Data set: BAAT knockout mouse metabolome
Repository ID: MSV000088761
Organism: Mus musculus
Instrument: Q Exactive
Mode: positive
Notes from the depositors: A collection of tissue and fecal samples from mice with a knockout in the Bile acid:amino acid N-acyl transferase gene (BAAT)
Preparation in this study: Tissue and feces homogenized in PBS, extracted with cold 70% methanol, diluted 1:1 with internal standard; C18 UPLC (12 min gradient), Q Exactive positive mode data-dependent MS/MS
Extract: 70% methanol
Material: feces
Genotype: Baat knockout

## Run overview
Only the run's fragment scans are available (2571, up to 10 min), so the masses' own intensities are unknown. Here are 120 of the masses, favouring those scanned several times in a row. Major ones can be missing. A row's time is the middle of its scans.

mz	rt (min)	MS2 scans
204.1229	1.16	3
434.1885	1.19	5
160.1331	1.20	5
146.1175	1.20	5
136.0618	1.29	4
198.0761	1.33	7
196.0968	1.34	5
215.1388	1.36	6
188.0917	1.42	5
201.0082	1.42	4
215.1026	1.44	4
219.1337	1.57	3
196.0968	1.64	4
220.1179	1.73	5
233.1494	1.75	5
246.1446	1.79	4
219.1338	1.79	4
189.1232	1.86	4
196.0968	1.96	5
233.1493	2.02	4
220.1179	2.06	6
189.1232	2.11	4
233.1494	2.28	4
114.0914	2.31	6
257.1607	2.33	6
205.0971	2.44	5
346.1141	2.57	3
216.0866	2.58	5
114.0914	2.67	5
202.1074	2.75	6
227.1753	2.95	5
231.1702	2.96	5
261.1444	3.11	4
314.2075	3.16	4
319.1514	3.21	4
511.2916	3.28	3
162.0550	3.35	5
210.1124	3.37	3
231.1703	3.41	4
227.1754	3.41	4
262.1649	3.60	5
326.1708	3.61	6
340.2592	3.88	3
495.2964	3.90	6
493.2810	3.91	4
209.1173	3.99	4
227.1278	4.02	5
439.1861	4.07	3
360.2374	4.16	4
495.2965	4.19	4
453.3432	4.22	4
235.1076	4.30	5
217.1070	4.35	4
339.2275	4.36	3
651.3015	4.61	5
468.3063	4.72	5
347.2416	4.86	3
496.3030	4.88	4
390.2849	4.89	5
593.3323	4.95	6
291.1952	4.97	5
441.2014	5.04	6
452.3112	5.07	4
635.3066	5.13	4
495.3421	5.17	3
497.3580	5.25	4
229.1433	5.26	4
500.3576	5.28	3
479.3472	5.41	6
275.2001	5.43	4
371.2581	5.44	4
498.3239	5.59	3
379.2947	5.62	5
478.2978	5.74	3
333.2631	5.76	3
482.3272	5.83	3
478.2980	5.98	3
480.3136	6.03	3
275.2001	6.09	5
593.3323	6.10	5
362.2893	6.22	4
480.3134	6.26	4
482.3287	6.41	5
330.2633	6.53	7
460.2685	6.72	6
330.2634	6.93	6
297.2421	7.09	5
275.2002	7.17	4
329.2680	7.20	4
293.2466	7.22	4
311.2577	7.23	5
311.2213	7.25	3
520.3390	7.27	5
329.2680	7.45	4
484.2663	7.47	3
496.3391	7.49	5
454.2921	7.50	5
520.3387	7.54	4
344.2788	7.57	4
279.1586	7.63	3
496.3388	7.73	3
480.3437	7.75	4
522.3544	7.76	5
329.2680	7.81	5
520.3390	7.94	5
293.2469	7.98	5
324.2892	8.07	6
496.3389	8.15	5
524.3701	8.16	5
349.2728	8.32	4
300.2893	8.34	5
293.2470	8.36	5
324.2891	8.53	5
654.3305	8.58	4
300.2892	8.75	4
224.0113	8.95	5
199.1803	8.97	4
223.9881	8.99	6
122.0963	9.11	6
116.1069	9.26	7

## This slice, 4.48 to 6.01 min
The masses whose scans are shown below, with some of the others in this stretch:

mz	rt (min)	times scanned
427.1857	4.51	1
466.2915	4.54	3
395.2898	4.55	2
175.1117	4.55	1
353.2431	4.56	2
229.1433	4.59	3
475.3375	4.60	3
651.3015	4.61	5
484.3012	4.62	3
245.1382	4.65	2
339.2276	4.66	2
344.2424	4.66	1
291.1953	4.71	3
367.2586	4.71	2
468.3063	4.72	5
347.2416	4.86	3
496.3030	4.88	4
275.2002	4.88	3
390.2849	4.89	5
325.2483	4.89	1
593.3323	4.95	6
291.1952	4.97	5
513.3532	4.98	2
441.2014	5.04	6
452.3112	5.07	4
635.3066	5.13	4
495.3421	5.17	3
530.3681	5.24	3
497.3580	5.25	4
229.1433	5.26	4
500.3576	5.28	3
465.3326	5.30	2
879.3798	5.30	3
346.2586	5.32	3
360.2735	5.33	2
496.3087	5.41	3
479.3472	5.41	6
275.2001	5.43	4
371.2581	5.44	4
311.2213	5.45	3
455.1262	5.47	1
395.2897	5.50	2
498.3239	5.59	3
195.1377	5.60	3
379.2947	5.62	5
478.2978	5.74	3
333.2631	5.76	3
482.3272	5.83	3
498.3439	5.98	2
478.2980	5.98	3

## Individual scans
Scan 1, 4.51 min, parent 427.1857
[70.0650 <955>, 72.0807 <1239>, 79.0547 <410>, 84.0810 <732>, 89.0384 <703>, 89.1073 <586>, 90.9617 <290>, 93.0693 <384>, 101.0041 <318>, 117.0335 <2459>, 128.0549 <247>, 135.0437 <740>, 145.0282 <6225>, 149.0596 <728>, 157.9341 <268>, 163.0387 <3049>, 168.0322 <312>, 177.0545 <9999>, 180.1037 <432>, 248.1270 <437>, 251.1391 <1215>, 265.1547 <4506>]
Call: C23H27N2O6+; most likely C23H26N2O6 as [M+H]+. No structure assigned. Estimated probability 0.99.
Peak assignments: 265.1547 C14H21N2O3+ | 251.1391 C13H19N2O3+ | 248.1270 C14H18NO3+ | 177.0545 C10H9O3+ | 163.0387 C9H7O3+ | 149.0596 C9H9O2+ | 145.0282 C9H5O2+ | 135.0437 C8H7O2+ | 117.0335 C8H5O+ | 89.1073 C4H13N2+ | 89.0384 C7H5+ | 84.0810 C5H10N+ | 79.0547 C6H7+ | 72.0807 C4H10N+ | 70.0650 C4H8N+

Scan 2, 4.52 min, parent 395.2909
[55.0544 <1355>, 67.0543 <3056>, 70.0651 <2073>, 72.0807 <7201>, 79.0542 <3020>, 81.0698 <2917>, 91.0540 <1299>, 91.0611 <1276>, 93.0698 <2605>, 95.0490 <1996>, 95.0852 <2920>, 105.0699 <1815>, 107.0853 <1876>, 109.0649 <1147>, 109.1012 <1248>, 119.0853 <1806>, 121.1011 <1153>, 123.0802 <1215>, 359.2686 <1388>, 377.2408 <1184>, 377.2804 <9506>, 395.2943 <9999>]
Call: Mass differences fit H2O to 377.2804. Tentative formulas, best first: C22H39N2O4+ 0.85. Top candidate: [M+H]+ of C22H38N2O4. Assuming C22H39N2O4+: peaks explained: 377.2804 C22H37N2O3+, 359.2686 C22H35N2O2+, 123.0802 C8H11O+, 121.1011 C9H13+, 119.0853 C9H11+, 109.1012 C8H13+, 109.0649 C7H9O+, 107.0853 C8H11+, 105.0699 C8H9+, 95.0852 C7H11+, 95.0490 C6H7O+, 93.0698 C7H9+, 91.0540 C7H7+, 81.0698 C6H9+, 79.0542 C6H7+, 72.0807 C4H10N+, 70.0651 C4H8N+, 67.0543 C5H7+, 55.0544 C4H7+.

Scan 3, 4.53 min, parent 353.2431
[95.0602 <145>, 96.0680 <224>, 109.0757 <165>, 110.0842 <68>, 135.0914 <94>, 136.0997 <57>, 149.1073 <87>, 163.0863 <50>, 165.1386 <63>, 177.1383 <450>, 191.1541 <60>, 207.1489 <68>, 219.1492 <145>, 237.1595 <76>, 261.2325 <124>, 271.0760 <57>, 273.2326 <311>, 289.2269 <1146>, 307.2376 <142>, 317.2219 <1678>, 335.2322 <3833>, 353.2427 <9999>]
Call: C19H33N2O4+; most likely C19H32N2O4 as [M+H]+. No structure assigned. Estimated probability 0.71.
Peak assignments: 353.2427 C19H33N2O4+ precursor | 335.2322 C19H31N2O3+ (loss of H2O) | 317.2219 C19H29N2O2+ (loss of 2 H2O) | 289.2269 C18H29N2O+ (loss of CH2O2 + H2O) | 273.2326 C18H29N2+ (loss of CH4O4) | 177.1383 C11H17N2+ | 109.0757 C6H9N2+

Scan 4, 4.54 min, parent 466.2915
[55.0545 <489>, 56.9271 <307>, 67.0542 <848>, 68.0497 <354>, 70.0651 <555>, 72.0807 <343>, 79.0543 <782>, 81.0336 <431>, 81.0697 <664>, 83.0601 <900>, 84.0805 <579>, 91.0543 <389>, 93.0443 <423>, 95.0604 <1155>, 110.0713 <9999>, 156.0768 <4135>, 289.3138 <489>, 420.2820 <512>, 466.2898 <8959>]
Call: Tentative composition C24H40N3O6+. Estimated probability 0.64.
Peak assignments: 466.2898 C24H40N3O6+ precursor | 156.0768 C6H10N3O2+ | 110.0713 C5H8N3+ | 95.0604 C5H7N2+ | 93.0443 C5H5N2+ | 84.0805 C5H10N+ | 83.0601 C4H7N2+ | 81.0697 C6H9+ | 81.0336 C5H5O+ | 79.0543 C6H7+ | 70.0651 C4H8N+ | 67.0542 C5H7+ | 55.0545 C4H7+

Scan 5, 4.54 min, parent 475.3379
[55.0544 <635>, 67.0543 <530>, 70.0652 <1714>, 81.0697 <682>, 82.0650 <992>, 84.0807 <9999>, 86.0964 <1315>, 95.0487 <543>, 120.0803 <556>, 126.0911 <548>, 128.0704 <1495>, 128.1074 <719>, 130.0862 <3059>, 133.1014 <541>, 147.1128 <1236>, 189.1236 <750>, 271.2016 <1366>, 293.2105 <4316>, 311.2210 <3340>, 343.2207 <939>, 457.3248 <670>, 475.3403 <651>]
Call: Tentative composition C24H47N2O7+. Estimated probability 0.69.
Peak assignments: 475.3403 C24H47N2O7+ precursor | 311.2210 C18H31O4+ | 271.2016 C14H27N2O3+ | 189.1236 C8H17N2O3+ | 147.1128 C6H15N2O2+ | 133.1014 C10H13+ | 130.0862 C6H12NO2+ | 128.1074 C7H14NO+ | 128.0704 C6H10NO2+ | 126.0911 C7H12NO+ | 120.0803 C8H10N+ | 95.0487 C6H7O+ | 86.0964 C5H12N+ | 84.0807 C5H10N+ | 82.0650 C5H8N+ | 81.0697 C6H9+ | 70.0652 C4H8N+ | 67.0543 C5H7+ | 55.0544 C4H7+

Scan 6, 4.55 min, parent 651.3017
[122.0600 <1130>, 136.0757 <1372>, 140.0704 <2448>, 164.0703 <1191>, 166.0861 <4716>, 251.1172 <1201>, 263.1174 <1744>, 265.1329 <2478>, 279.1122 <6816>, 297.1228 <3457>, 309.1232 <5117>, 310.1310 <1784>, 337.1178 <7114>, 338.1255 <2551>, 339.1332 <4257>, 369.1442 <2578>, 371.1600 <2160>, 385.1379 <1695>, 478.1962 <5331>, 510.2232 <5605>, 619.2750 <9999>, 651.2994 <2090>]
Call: C34H43N4O9+; most likely C34H42N4O9 as [M+H]+. No structure assigned. Estimated probability 0.81. Likely class: Tetrapyrroles and derivatives.
Possible structures for C34H42N4O9 [M+H]+ (probability): COC(=O)C1C(=O)c2c([nH]c(CC3NC(=O)C(C)=C3CCO)c2C)C1c1[nH]c(CC2NC(=O)C(CCO)=C2C)c(C)c1CCC(=O)O (in silico) (0.06) | COC(=O)C1C(=O)c2c([nH]c(Cc3[nH]c(C=O)c(C)c3CCO)c2C)C1c1[nH]c(CC2NC(=O)C(CO)C2C)c(C)c1CCC(=O)O (in silico) (0.04) | something else (0.90)
Peak assignments: 651.2994 C34H43N4O9+ precursor | 619.2750 C33H39N4O8+ (loss of CH4O) | 510.2232 C27H32N3O7+ | 478.1962 C26H28N3O6+ | 385.1379 C20H21N2O6+ | 371.1600 C20H23N2O5+ | 369.1442 C20H21N2O5+ | 339.1332 C19H19N2O4+ | 338.1255 C19H18N2O4+• | 337.1178 C19H17N2O4+ | 310.1310 C18H18N2O3+• | 309.1232 C18H17N2O3+ | 297.1228 C17H17N2O3+ | 279.1122 C17H15N2O2+ | 265.1329 C17H17N2O+ | 263.1174 C17H15N2O+ | 251.1172 C16H15N2O+ | 166.0861 C9H12NO2+ | 164.0703 C9H10NO2+ | 140.0704 C7H10NO2+ | 136.0757 C8H10NO+ | 122.0600 C7H8NO+

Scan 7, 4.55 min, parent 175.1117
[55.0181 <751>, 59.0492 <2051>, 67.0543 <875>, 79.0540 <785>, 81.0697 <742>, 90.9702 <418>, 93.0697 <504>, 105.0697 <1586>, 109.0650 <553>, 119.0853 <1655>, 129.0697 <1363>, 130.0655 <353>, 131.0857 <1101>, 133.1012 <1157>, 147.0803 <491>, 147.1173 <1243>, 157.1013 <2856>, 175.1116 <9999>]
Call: The ion is C12H15O+. May be an in-source fragment. Estimated probability 1.00.
Peak assignments: 175.1116 C12H15O+ precursor | 157.1013 C12H13+ (loss of H2O) | 147.1173 C11H15+ (loss of CO) | 147.0803 C10H11O+ (loss of C2H4) | 133.1012 C10H13+ (loss of C2H2O) | 131.0857 C10H11+ (loss of C2H4O) | 129.0697 C10H9+ (loss of C2H6O) | 119.0853 C9H11+ (loss of C3H4O) | 109.0650 C7H9O+ (loss of C5H6) | 105.0697 C8H9+ (loss of C4H6O) | 93.0697 C7H9+ (loss of C5H6O) | 81.0697 C6H9+ (loss of C6H6O) | 79.0540 C6H7+ (loss of C6H8O) | 67.0543 C5H7+ | 59.0492 C3H7O+ | 55.0181 C3H3O+

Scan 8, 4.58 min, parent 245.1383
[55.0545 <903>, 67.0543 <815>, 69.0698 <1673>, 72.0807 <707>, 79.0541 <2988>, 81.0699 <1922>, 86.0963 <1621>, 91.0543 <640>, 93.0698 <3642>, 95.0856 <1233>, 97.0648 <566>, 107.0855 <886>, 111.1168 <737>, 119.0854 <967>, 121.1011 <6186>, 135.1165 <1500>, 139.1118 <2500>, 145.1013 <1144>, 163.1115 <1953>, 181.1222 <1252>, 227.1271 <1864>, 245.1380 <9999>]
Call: Mass differences fit H2O to 227.1271, CH2O2 + H2O to 181.1222. By mass alone: 139.1118 C9H15O+, 135.1165 C10H15+, 121.1011 C9H13+, 111.1168 C8H15+, 107.0855 C8H11+, 97.0648 C6H9O+, 95.0856 C7H11+, 93.0698 C7H9+, 86.0963 C5H12N+, 81.0699 C6H9+, 79.0541 C6H7+, 72.0807 C4H10N+, 69.0698 C5H9+, 67.0543 C5H7+, 55.0545 C4H7+.

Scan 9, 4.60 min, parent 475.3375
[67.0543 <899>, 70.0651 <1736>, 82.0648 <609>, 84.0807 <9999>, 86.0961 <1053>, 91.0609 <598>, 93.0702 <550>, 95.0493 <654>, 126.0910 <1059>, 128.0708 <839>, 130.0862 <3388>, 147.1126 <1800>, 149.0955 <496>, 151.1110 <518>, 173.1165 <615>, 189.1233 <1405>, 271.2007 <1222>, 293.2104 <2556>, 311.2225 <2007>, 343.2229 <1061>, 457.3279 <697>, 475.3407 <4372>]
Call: Tentative composition C24H47N2O7+. Estimated probability 0.69.
Peak assignments: 475.3407 C24H47N2O7+ precursor | 457.3279 C24H45N2O6+ (loss of H2O) | 343.2229 C17H31N2O5+ | 311.2225 C18H31O4+ | 271.2007 C14H27N2O3+ | 189.1233 C8H17N2O3+ | 173.1165 C9H17O3+ | 151.1110 C10H15O+ | 149.0955 C10H13O+ | 147.1126 C6H15N2O2+ | 130.0862 C6H12NO2+ | 128.0708 C6H10NO2+ | 126.0910 C7H12NO+ | 95.0493 C6H7O+ | 93.0702 C7H9+ | 86.0961 C5H12N+ | 84.0807 C5H10N+ | 82.0648 C5H8N+ | 70.0651 C4H8N+ | 67.0543 C5H7+

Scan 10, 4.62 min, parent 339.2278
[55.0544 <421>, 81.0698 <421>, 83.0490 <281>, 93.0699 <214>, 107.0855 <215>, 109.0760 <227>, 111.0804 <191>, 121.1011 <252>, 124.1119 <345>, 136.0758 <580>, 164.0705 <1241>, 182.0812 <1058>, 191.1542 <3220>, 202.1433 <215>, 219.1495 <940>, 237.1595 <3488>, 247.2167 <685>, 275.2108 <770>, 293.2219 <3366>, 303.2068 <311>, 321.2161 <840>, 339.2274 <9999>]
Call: The ion is C18H31N2O4+. Estimated probability 0.98.
Peak assignments: 339.2274 C18H31N2O4+ precursor | 321.2161 C18H29N2O3+ (loss of H2O) | 303.2068 C18H27N2O2+ (loss of 2 H2O) | 293.2219 C17H29N2O2+ (loss of CH2O2) | 275.2108 C17H27N2O+ (loss of CH2O2 + H2O) | 247.2167 C16H27N2+ (loss of C2H4O4) | 237.1595 C13H21N2O2+ | 219.1495 C13H19N2O+ | 202.1433 C10H20NO3+ | 191.1542 C12H19N2+ | 182.0812 C9H12NO3+ | 164.0705 C9H10NO2+ | 136.0758 C8H10NO+ | 124.1119 C8H14N+ | 121.1011 C9H13+ | 111.0804 C7H11O+ | 109.0760 C6H9N2+ | 107.0855 C8H11+ | 93.0699 C7H9+ | 83.0490 C5H7O+ | 81.0698 C6H9+ | 55.0544 C4H7+

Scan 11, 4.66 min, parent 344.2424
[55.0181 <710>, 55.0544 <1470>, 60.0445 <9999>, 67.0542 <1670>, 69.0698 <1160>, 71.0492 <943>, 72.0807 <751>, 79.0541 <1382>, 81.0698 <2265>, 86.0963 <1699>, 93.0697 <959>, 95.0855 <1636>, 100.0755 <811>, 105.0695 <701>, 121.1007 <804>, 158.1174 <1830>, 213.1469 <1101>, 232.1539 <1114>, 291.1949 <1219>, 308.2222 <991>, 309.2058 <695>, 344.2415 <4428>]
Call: Tentative composition C18H34NO5+. Estimated probability 0.78.
Peak assignments: 344.2415 C18H34NO5+ precursor | 309.2058 C18H29O4+ (loss of H2O + NH3) | 308.2222 C18H30NO3+ (loss of 2 H2O) | 291.1949 C18H27O3+ (loss of 2 H2O + NH3) | 232.1539 C11H22NO4+ | 158.1174 C8H16NO2+ | 121.1007 C9H13+ | 105.0695 C8H9+ | 100.0755 C5H10NO+ | 95.0855 C7H11+ | 93.0697 C7H9+ | 86.0963 C5H12N+ | 81.0698 C6H9+ | 79.0541 C6H7+ | 72.0807 C4H10N+ | 71.0492 C4H7O+ | 69.0698 C5H9+ | 67.0542 C5H7+ | 60.0445 C2H6NO+ | 55.0544 C4H7+ | 55.0181 C3H3O+

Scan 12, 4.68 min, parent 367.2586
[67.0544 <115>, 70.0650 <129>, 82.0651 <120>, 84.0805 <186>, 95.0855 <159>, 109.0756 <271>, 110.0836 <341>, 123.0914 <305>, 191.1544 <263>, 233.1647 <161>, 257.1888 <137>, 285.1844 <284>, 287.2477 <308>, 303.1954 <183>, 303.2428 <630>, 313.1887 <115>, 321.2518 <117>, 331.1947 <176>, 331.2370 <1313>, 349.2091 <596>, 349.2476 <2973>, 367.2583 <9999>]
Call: C20H35N2O4+; most likely C20H34N2O4 as [M+H]+. No structure assigned. Estimated probability 0.83.
Peak assignments: 367.2583 C20H35N2O4+ precursor | 349.2476 C20H33N2O3+ (loss of H2O) | 331.2370 C20H31N2O2+ (loss of 2 H2O) | 303.2428 C19H31N2O+ (loss of CH2O2 + H2O) | 303.1954 C19H27O3+ | 287.2477 C19H31N2+ (loss of CH4O4) | 285.1844 C19H25O2+ | 257.1888 C18H25O+ | 233.1647 C14H21N2O+ | 191.1544 C12H19N2+ | 123.0914 C7H11N2+ | 109.0756 C6H9N2+ | 95.0855 C7H11+ | 84.0805 C5H10N+ | 82.0651 C5H8N+ | 70.0650 C4H8N+

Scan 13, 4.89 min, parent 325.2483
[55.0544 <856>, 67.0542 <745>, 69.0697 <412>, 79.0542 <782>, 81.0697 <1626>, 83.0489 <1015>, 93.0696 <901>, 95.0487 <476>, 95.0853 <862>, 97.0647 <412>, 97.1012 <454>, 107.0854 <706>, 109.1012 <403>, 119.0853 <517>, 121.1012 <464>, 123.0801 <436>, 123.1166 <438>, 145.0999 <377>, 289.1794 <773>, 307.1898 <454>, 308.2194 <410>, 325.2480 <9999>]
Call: Tentative composition C18H33N2O3+. Estimated probability 0.90.
Peak assignments: 325.2480 C18H33N2O3+ precursor | 123.1166 C9H15+ | 123.0801 C8H11O+ | 121.1012 C9H13+ | 119.0853 C9H11+ | 109.1012 C8H13+ | 107.0854 C8H11+ | 97.1012 C7H13+ | 97.0647 C6H9O+ | 95.0853 C7H11+ | 95.0487 C6H7O+ | 93.0696 C7H9+ | 83.0489 C5H7O+ | 81.0697 C6H9+ | 79.0542 C6H7+ | 69.0697 C5H9+ | 67.0542 C5H7+ | 55.0544 C4H7+

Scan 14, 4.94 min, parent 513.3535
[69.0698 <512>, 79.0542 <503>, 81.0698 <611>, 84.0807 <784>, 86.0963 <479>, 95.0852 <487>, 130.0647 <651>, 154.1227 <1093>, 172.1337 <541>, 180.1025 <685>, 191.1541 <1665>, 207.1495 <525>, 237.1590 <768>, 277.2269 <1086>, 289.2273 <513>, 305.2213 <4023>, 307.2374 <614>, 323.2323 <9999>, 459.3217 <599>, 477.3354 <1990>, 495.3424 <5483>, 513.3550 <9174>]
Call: Mass differences fit H2O to 495.3424. Tentative formulas, best first: C27H49N2O7+ 0.72. Top candidate: [M+H]+ of C27H48N2O7. Assuming C27H49N2O7+: fragments: 495.3424 C27H47N2O6+, 459.3217 C27H43N2O4+, 323.2323 C18H31N2O3+, 307.2374 C18H31N2O2+, 305.2213 C18H29N2O2+, 289.2273 C18H29N2O+, 277.2269 C17H29N2O+, 237.1590 C13H21N2O2+, 207.1495 C12H19N2O+, 191.1541 C12H19N2+, 180.1025 C10H14NO2+, 172.1337 C9H18NO2+, 154.1227 C9H16NO+, 130.0647 C9H8N+, 95.0852 C7H11+, 86.0963 C5H12N+, 84.0807 C5H10N+, 81.0698 C6H9+, 79.0542 C6H7+, 69.0698 C5H9+.

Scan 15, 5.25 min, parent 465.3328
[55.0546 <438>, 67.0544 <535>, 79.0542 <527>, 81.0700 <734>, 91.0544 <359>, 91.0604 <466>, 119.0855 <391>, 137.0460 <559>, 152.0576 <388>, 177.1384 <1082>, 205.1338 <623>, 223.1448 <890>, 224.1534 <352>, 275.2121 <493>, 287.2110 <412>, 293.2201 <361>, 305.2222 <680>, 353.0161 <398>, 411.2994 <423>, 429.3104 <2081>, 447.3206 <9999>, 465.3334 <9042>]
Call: Tentative formulas, best first: C26H45N2O5+ 0.59. Top candidate: [M+H]+ of C26H44N2O5. Assuming C26H45N2O5+: assigned product ions: 447.3206 C26H43N2O4+, 429.3104 C26H41N2O3+, 411.2994 C26H39N2O2+, 305.2222 C18H29N2O2+, 287.2110 C18H27N2O+, 275.2121 C17H27N2O+, 223.1448 C12H19N2O2+, 205.1338 C12H17N2O+, 177.1384 C11H17N2+, 81.0700 C6H9+, 79.0542 C6H7+, 67.0544 C5H7+, 55.0546 C4H7+.

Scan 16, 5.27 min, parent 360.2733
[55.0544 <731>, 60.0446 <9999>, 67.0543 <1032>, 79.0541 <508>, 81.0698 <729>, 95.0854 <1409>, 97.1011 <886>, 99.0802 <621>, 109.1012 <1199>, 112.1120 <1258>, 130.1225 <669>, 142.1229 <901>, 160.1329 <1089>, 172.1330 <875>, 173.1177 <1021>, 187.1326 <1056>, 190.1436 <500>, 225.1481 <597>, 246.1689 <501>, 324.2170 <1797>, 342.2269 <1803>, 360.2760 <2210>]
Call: C19H38NO5+; most likely C19H37NO5 as [M+H]+. No structure assigned. Estimated probability 0.76.
Peak assignments: 360.2760 C19H38NO5+ precursor | 246.1689 C12H24NO4+ | 190.1436 C9H20NO3+ | 187.1326 C10H19O3+ | 173.1177 C9H17O3+ | 172.1330 C9H18NO2+ | 160.1329 C8H18NO2+ | 142.1229 C8H16NO+ | 130.1225 C7H16NO+ | 112.1120 C7H14N+ | 109.1012 C8H13+ | 99.0802 C6H11O+ | 97.1011 C7H13+ | 95.0854 C7H11+ | 81.0698 C6H9+ | 79.0541 C6H7+ | 67.0543 C5H7+ | 60.0446 C2H6NO+ | 55.0544 C4H7+

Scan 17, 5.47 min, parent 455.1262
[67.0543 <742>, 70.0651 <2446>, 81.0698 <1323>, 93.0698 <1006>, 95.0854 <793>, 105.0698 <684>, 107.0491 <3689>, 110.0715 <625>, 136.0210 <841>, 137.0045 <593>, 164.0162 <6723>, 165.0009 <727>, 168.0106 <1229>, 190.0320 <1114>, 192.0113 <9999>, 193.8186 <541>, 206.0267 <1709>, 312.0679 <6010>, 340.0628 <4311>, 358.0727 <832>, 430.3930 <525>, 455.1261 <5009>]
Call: C23H23N2O6S+; most likely C23H22N2O6S as [M+H]+. No structure assigned. Estimated probability 0.78. Likely class: Carboxylic acids and derivatives.
Peak assignments: 455.1261 C23H23N2O6S+ precursor | 358.0727 C18H16NO5S+ (loss of C5H7NO) | 340.0628 C18H14NO4S+ | 312.0679 C17H14NO3S+ | 206.0267 C10H8NO2S+ | 192.0113 C9H6NO2S+ | 190.0320 C10H8NOS+ | 168.0106 C7H6NO2S+ | 165.0009 C8H5O2S+ | 164.0162 C8H6NOS+ | 137.0045 C7H5OS+ | 136.0210 C7H6NS+ | 107.0491 C7H7O+ | 105.0698 C8H9+ | 95.0854 C7H11+ | 93.0698 C7H9+ | 81.0698 C6H9+ | 70.0651 C4H8N+ | 67.0543 C5H7+

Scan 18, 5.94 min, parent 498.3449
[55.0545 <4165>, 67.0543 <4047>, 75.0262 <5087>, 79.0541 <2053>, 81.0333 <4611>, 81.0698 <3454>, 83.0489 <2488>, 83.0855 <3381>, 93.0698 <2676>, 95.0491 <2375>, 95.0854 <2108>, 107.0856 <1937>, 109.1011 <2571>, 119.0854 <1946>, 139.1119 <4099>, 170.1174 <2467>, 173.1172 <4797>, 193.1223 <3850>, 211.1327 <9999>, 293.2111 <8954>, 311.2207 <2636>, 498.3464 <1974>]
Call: By mass alone: 173.1172 C9H17O3+, 170.1174 C9H16NO2+, 139.1119 C9H15O+, 119.0854 C9H11+, 109.1011 C8H13+, 107.0856 C8H11+, 95.0854 C7H11+, 95.0491 C6H7O+, 93.0698 C7H9+, 83.0855 C6H11+, 83.0489 C5H7O+, 81.0698 C6H9+, 81.0333 C5H5O+, 79.0541 C6H7+, 67.0543 C5H7+, 55.0545 C4H7+.

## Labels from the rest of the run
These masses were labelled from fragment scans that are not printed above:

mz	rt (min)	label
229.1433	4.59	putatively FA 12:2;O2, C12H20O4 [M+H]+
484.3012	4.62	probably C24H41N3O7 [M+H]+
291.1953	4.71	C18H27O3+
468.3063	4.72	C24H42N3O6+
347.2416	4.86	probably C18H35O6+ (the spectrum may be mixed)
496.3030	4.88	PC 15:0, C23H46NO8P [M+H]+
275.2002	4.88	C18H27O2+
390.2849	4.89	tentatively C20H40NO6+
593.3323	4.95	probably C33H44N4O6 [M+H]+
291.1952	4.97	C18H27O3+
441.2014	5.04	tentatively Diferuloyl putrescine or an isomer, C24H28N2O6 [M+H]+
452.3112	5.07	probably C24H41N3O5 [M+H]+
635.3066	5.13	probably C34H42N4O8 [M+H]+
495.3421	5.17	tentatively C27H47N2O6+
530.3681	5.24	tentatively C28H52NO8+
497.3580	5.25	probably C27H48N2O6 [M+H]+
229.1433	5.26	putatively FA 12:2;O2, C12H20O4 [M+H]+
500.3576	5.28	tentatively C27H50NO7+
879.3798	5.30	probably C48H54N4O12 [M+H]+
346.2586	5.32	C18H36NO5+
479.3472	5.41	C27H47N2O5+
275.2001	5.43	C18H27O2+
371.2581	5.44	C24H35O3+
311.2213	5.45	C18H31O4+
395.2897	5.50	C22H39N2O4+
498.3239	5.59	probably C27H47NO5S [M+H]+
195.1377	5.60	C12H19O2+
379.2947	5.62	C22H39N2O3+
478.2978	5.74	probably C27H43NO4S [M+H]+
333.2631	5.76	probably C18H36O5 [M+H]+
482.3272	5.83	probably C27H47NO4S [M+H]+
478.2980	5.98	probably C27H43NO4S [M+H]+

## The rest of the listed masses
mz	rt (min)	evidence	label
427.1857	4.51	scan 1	probably C23H26N2O6 [M+H]+
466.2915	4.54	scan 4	tentatively C24H40N3O6+
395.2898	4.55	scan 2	unknown
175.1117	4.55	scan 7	C12H15O+
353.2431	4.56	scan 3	probably C19H32N2O4 [M+H]+
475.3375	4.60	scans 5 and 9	tentatively C24H47N2O7+
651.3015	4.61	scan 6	probably C34H42N4O9 [M+H]+
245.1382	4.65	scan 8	unknown
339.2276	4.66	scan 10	C18H31N2O4+
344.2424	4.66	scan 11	tentatively C18H34NO5+
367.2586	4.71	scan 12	probably C20H34N2O4 [M+H]+
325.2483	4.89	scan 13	tentatively C18H33N2O3+
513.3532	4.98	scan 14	unknown
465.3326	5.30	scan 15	unknown
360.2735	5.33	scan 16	probably C19H37NO5 [M+H]+
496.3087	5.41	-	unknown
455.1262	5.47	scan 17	probably C23H22N2O6S [M+H]+
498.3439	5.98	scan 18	unknown